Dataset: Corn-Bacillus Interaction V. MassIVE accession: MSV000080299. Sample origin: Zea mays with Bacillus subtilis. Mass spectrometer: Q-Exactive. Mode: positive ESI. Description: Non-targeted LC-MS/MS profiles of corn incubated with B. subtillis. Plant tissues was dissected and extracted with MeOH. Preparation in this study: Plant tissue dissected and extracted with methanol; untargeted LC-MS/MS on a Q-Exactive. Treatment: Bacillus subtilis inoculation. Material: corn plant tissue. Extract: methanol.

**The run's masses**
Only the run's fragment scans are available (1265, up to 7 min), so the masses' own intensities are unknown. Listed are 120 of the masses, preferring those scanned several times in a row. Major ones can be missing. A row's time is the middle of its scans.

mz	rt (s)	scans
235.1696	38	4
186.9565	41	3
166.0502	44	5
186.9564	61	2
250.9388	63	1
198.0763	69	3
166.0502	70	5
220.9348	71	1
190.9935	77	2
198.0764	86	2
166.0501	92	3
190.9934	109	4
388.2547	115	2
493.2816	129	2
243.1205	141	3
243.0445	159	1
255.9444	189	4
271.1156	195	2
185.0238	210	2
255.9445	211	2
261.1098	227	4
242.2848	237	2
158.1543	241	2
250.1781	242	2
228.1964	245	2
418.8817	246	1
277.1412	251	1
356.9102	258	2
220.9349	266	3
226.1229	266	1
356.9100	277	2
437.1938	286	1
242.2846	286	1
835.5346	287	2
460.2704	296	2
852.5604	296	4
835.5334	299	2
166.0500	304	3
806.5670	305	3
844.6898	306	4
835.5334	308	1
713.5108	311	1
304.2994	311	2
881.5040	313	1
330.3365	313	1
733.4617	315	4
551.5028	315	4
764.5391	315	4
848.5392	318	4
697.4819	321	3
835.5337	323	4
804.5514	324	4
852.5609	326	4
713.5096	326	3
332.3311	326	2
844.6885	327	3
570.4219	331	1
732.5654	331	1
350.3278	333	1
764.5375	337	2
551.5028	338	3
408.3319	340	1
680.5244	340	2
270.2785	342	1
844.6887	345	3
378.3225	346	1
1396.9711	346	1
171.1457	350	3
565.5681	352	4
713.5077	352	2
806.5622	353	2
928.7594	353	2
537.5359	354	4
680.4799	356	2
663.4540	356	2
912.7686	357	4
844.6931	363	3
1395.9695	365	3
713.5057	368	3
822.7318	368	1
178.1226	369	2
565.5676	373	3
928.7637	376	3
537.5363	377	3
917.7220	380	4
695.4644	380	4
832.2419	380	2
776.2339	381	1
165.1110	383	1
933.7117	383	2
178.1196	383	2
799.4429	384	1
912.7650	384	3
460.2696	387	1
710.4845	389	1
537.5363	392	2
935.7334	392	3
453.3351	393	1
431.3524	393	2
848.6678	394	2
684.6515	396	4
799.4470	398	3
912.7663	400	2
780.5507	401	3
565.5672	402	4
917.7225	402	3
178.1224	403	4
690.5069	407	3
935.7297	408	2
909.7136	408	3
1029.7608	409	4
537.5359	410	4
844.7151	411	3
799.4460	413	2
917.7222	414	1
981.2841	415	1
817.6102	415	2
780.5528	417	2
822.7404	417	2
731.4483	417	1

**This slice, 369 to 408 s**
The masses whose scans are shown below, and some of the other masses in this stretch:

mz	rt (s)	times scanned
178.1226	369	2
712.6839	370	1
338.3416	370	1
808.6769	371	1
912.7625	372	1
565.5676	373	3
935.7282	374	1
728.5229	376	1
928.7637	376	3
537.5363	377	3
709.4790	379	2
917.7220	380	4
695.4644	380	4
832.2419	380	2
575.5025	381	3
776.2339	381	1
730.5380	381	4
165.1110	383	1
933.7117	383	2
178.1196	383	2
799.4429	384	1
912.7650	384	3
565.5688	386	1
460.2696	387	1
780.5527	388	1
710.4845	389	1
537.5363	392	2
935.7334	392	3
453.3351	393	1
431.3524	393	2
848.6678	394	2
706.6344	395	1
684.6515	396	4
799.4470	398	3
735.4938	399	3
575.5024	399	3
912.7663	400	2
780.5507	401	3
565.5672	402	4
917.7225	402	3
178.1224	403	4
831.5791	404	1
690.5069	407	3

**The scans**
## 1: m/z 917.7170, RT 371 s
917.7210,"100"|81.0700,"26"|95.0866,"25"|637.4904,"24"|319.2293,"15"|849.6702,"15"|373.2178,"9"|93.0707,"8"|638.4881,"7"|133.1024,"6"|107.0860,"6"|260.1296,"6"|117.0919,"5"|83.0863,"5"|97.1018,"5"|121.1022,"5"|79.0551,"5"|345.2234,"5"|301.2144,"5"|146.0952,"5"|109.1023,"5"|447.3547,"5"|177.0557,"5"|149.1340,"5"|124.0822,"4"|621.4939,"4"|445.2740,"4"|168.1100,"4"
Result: Best ion formula, uncertain: C57H98NaO7+.

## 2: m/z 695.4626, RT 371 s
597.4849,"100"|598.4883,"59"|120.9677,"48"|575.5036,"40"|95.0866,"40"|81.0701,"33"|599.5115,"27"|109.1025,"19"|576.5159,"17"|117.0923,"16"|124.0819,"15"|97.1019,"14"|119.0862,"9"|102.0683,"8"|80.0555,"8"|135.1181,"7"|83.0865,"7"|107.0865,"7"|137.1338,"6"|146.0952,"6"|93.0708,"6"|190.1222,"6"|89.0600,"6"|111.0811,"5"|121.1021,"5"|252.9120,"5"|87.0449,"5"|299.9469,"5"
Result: Likely formula C37H69O8P ([M+Na]+, ion C37H69NaO8P+). Class: Glycerophospholipids.
Annotated peaks:
- 597.4849: C37H66NaO4+
- 575.5036: C35H68NaO4+
- 121.1021: C9H13+
- 120.9677: C2H2O4P+
- 119.0862: C9H11+
- 111.0811: C7H11O+
- 107.0865: C8H11+
- 97.1019: C7H13+
- 95.0866: C7H11+
- 93.0708: C7H9+
- 87.0449: C4H7O2+
- 83.0865: C6H11+
- 81.0701: C6H9+

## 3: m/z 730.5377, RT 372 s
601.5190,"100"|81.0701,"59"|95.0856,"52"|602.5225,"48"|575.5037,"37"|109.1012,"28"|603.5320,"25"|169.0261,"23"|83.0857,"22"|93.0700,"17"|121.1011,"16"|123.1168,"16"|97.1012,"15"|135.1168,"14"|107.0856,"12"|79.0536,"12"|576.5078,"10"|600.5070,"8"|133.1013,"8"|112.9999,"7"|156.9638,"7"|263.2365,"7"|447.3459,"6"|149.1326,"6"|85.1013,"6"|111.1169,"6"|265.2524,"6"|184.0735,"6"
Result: Best ion formula, uncertain: C40H77NO8P+. Class: Glycerophospholipids. This scan alone may not settle the call.
Annotated peaks:
- 603.5320: C39H71O4+
- 601.5190: C39H69O4+
- 575.5037: C37H67O4+
- 447.3459: C28H47O4+
- 265.2524: C18H33O+
- 263.2365: C18H31O+
- 184.0735: C5H15NO4P+
- 169.0261: C4H10O5P+
- 149.1326: C11H17+
- 135.1168: C10H15+
- 133.1013: C10H13+
- 123.1168: C9H15+
- 121.1011: C9H13+
- 112.9999: CH6O4P+
- 111.1169: C8H15+
- 109.1012: C8H13+
- 107.0856: C8H11+
- 97.1012: C7H13+
- 95.0856: C7H11+
- 93.0700: C7H9+
- 85.1013: C6H13+
- 83.0857: C6H11+
- 81.0701: C6H9+
- 79.0536: C6H7+

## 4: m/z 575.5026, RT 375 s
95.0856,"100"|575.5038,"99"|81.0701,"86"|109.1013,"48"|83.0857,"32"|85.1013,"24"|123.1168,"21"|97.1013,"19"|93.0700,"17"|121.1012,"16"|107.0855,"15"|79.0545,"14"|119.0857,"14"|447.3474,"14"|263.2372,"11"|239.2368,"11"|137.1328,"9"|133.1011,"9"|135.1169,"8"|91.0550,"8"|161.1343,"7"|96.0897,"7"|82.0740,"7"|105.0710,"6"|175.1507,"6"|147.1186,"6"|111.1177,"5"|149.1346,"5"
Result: Candidate ion formulas, none certain: C37H67O4+, score 0.82. If C37H67O4+: assigned ions: 447.3474 C28H47O4+, 263.2372 C18H31O+, 239.2368 C16H31O+, 137.1328 C10H17+, 135.1169 C10H15+, 133.1011 C10H13+, 123.1168 C9H15+, 121.1012 C9H13+, 119.0857 C9H11+, 111.1177 C8H15+, 109.1013 C8H13+, 107.0855 C8H11+, 97.1013 C7H13+, 95.0856 C7H11+, 93.0700 C7H9+, 91.0550 C7H7+, 85.1013 C6H13+, 83.0857 C6H11+, 81.0701 C6H9+, 79.0545 C6H7+.

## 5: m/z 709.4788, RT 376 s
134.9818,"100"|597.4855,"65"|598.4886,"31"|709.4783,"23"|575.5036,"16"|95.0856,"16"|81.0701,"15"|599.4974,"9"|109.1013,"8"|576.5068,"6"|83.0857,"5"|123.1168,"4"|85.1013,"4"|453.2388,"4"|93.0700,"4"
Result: Likely formula C38H71O8P ([M+Na]+, ion C38H71NaO8P+). Class: Glycerophospholipids.
Annotated peaks:
- 709.4783: precursor
- 453.2388: C22H39NaO6P+
- 134.9818: CH5NaO4P+
- 123.1168: C9H15+
- 109.1013: C8H13+
- 95.0856: C7H11+
- 93.0700: C7H9+
- 85.1013: C6H13+
- 83.0857: C6H11+
- 81.0701: C6H9+
Candidates for C38H71O8P [M+Na]+, with the chance of each:
- CCCCCC=CCC=CCCCCCCCC(=O)OC(COC(=O)CCCCCCCCCCCCCCC)COP(=O)(O)OC 0.21
- CCCC=CCC=CCCCCCCCC(=O)OC(COC(=O)CCCCCCCCCCCCCCCCC)COP(=O)(O)OC 0.04
- CCCCCC=CCC=CCCCCCCCCCC(=O)OC(COC(=O)CCCCCCCCCCCCC)COP(=O)(O)OC 0.03
- CCCCCCC=CCC=CCCCCCCCC(=O)OC(COC(=O)CCCCCCCCCCCCCC)COP(=O)(O)OC 0.03
- not listed 0.69

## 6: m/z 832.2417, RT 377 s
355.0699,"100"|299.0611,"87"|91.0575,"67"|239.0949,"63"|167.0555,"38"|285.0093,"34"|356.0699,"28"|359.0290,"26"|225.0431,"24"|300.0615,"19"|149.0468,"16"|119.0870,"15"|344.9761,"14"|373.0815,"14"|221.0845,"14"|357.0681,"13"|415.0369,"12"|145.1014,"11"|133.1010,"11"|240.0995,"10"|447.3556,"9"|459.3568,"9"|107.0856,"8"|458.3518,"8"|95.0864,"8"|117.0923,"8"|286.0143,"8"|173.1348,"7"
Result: Reads as siloxane background ion.

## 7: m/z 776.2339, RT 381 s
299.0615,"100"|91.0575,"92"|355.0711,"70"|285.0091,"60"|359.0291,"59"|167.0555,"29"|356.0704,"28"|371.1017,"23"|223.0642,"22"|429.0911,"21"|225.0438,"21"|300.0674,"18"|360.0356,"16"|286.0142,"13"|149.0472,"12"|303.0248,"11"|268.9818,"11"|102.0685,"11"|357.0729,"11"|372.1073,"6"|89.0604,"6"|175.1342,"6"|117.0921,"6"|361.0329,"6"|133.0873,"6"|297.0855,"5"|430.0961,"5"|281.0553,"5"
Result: Reads as siloxane background ion.

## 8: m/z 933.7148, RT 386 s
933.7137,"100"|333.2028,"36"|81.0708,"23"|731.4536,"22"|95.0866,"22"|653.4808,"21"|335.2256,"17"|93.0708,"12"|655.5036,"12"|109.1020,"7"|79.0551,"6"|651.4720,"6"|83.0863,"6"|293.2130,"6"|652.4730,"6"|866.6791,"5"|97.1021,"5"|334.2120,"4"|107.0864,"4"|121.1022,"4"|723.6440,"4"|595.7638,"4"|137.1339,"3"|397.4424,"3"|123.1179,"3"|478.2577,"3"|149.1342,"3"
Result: Best ion formula, uncertain: C57H98NaO8+.
Annotated peaks:
- 933.7137: precursor
- 655.5036: C43H68NaO3+
- 653.4808: C41H65O6+
- 652.4730: C41H64O6+•
- 397.4424: C27H57O+
- 333.2028: C18H30NaO4+
- 293.2130: C18H29O3+
- 121.1022: C9H13+
- 109.1020: C8H13+
- 107.0864: C8H11+
- 97.1021: C7H13+
- 95.0866: C7H11+
- 93.0708: C7H9+
- 83.0863: C6H11+
- 81.0708: C6H9+
- 79.0551: C6H7+

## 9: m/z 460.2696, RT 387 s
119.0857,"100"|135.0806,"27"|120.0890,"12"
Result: Fragments with one fitting formula: 119.0857 C9H11+.

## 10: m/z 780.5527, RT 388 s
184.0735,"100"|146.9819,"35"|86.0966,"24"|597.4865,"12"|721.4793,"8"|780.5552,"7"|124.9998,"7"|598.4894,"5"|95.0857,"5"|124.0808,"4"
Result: Likely the lipid PC 36:5 (C44H78NO8P, [M+H]+).
Annotated peaks:
- 780.5552: precursor
- 721.4793: C41H70O8P+
- 184.0735: C5H15NO4P+
- 124.9998: C2H6O4P+
- 95.0857: C7H11+
- 86.0966: C5H12N+

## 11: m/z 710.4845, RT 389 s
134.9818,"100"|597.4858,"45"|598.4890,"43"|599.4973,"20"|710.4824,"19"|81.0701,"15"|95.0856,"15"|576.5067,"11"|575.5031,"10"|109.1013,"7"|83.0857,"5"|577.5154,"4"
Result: [M+Na]+ of C38H71O8P; a weak lead is CCCCCC=CCC=CCCCCCCCCCCCC(=O)OC(COC(=O)CCCCCCCCCCC)COP(=O)(O)OC or something close to it. Class: Glycerophospholipids. What was isolated is the M+1 isotope of that ion.

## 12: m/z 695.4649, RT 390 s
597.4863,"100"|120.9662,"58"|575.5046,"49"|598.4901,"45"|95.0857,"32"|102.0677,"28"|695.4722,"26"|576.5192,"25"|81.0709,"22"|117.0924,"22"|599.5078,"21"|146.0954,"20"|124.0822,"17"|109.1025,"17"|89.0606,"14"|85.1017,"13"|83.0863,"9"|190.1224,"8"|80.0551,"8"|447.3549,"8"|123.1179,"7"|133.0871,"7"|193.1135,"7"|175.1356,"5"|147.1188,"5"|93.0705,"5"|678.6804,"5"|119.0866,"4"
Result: Likely formula C37H69O8P ([M+Na]+, ion C37H69NaO8P+). Class: Glycerophospholipids.
Annotated peaks:
- 597.4863: C37H66NaO4+
- 575.5046: C35H68NaO4+
- 95.0857: C7H11+
- 93.0705: C7H9+
- 85.1017: C6H13+
- 83.0863: C6H11+
- 81.0709: C6H9+

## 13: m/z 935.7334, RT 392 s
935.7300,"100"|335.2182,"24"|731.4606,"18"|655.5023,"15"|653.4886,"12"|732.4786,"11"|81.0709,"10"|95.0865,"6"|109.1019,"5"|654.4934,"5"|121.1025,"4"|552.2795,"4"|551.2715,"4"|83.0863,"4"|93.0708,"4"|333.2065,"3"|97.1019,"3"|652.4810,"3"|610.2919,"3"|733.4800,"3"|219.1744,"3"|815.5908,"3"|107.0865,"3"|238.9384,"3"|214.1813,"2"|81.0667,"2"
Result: Composition C57H100NaO8+; not identified further. This scan alone may not settle the call.

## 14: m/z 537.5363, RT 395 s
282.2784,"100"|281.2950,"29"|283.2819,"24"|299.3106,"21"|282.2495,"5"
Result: [M+H]+ of C34H68N2O2; a weak lead is N-[2-(hexadecanoylamino)ethyl]hexadecanamide, CCCCCCCCCCCCCCCC(=O)NCCNC(=O)CCCCCCCCCCCCCCC or something close to it. Class: Fatty Acyls.
Annotated peaks:
- 282.2784: C18H36NO+
- 281.2950: C18H37N2+

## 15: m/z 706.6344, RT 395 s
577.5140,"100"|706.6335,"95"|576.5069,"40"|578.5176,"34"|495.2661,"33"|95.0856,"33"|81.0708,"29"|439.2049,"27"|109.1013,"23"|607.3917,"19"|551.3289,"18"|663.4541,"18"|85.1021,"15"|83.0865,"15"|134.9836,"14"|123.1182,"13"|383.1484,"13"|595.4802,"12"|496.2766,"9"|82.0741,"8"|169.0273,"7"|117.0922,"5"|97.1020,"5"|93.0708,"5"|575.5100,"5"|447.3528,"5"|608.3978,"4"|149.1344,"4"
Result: Likely the lipid Cer 42:0;O4 (C42H85NO5, [M+Na]+). This ion alone may not settle the call.
Annotated peaks:
- 706.6335: precursor
- 577.5140: C35H70NaO4+
- 109.1013: C8H13+
- 97.1020: C7H13+
- 95.0856: C7H11+
- 93.0708: C7H9+
- 85.1021: C6H13+
- 83.0865: C6H11+
- 81.0708: C6H9+

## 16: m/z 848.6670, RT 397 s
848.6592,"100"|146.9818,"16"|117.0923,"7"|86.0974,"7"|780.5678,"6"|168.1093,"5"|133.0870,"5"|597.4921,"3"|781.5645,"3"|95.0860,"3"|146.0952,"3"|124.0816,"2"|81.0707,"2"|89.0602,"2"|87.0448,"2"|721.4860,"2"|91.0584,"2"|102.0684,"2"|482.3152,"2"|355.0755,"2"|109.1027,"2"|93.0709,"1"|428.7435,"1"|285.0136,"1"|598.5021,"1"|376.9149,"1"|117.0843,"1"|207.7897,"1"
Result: Fragments with one fitting formula: 95.0860 C7H11+, 93.0709 C7H9+, 89.0602 C4H9O2+, 87.0448 C4H7O2+, 86.0974 C5H12N+, 81.0707 C6H9+. Often a marker: 86.0974 (leucine or isoleucine immonium); isomers are possible.

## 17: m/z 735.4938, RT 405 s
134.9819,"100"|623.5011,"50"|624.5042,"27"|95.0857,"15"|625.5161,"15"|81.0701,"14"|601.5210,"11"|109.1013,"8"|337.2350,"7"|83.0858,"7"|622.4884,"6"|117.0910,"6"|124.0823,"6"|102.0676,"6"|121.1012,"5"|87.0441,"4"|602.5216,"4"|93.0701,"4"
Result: Best ion formula, uncertain: C40H73NaO8P+. This ion alone may not settle the call.
Annotated peaks:
- 625.5161: C39H70NaO4+
- 601.5210: C39H69O4+
- 337.2350: C18H34NaO4+
- 134.9819: CH5NaO4P+
- 121.1012: C9H13+
- 117.0910: C6H13O2+
- 109.1013: C8H13+
- 95.0857: C7H11+
- 93.0701: C7H9+
- 87.0441: C4H7O2+
- 83.0858: C6H11+
- 81.0701: C6H9+

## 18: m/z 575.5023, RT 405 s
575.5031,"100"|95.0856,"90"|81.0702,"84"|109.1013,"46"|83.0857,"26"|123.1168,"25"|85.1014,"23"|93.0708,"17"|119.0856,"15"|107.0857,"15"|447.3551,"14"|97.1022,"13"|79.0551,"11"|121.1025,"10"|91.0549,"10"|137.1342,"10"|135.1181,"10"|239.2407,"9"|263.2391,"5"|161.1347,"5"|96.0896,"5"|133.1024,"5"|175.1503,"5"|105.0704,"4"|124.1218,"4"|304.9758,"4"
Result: Candidate ion formulas, none certain: C37H67O4+, score 0.72. Top candidate: [M+H]+ of C37H66O4. If C37H67O4+: peaks explained: 123.1168 C9H15+, 119.0856 C9H11+, 109.1013 C8H13+, 107.0857 C8H11+, 105.0704 C8H9+, 97.1022 C7H13+, 95.0856 C7H11+, 93.0708 C7H9+, 91.0549 C7H7+, 85.1014 C6H13+, 83.0857 C6H11+, 81.0702 C6H9+, 79.0551 C6H7+.

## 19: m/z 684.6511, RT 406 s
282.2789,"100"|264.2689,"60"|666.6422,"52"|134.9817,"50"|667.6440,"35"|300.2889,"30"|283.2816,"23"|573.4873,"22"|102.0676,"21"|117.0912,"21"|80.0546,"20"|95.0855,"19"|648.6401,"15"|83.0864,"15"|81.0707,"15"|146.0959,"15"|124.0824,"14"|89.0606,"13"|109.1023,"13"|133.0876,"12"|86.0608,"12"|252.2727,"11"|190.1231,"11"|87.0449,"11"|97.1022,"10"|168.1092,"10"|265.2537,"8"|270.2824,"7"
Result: Appears at about the same time as scan 15, and the two masses fit one molecule, C42H85NO5, as [M+Na]+ there and [M+H]+ here. The ion is then C42H86NO5+.
Annotated peaks:
- 666.6422: C42H84NO4+
- 300.2889: C18H38NO2+
- 282.2789: C18H36NO+
- 265.2537: C18H33O+
- 264.2689: C18H34N+
- 190.1231: C12H16NO+
- 146.0959: C10H12N+
- 117.0912: C6H13O2+
- 97.1022: C7H13+
- 95.0855: C7H11+
- 87.0449: C4H7O2+
- 86.0608: C4H8NO+
- 83.0864: C6H11+
- 81.0707: C6H9+

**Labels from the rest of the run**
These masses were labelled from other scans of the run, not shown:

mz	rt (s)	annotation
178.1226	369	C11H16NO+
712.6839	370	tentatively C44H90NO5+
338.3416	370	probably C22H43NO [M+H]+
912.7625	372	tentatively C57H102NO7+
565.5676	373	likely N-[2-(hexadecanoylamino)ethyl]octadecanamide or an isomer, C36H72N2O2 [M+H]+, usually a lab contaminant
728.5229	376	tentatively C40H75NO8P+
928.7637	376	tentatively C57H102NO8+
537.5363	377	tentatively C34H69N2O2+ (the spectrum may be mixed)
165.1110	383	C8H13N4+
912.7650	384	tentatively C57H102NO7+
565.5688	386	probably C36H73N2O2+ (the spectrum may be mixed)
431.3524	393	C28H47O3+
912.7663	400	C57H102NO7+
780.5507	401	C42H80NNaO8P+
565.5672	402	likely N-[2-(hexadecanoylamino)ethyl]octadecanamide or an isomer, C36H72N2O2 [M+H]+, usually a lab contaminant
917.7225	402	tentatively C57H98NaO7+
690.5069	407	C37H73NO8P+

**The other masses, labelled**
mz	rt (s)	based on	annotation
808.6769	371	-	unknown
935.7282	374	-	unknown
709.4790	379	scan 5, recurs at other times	probably C38H71O8P [M+Na]+ (perhaps background, or a peak's tail)
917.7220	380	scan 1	tentatively C57H98NaO7+
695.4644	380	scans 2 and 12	probably C37H69O8P [M+Na]+
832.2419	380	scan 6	probably a siloxane background ion
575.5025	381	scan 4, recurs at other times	unknown (perhaps background, or a peak's tail)
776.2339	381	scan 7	probably a siloxane background ion
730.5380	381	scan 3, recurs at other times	tentatively C40H77NO8P+ (perhaps background, or a peak's tail)
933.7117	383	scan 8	tentatively C57H98NaO8+
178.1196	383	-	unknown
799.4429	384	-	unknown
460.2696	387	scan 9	unknown
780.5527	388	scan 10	likely PC 36:5, C44H78NO8P [M+H]+
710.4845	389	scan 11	perhaps an isotope peak of C38H71NaO8P+
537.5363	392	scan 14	tentatively N-[2-(hexadecanoylamino)ethyl]hexadecanamide or an isomer, C34H68N2O2 [M+H]+, usually a lab contaminant
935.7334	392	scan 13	probably C57H100NaO8+
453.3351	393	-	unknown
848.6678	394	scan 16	unknown
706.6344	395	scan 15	likely Cer 42:0;O4, C42H85NO5 [M+Na]+
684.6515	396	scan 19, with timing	probably [M+H]+ of the molecule that gives 706.6344 (likely Cer 42:0;O4)
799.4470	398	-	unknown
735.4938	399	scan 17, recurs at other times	tentatively C40H73NaO8P+ (perhaps background, or a peak's tail)
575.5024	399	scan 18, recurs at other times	unknown (perhaps background, or a peak's tail)
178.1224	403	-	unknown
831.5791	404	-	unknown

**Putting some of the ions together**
- At 395 s, 2 masses probably come from one molecule, likely Cer 42:0;O4 (C42H85NO5): 706.6344 [M+Na]+ and 684.6515 [M+H]+.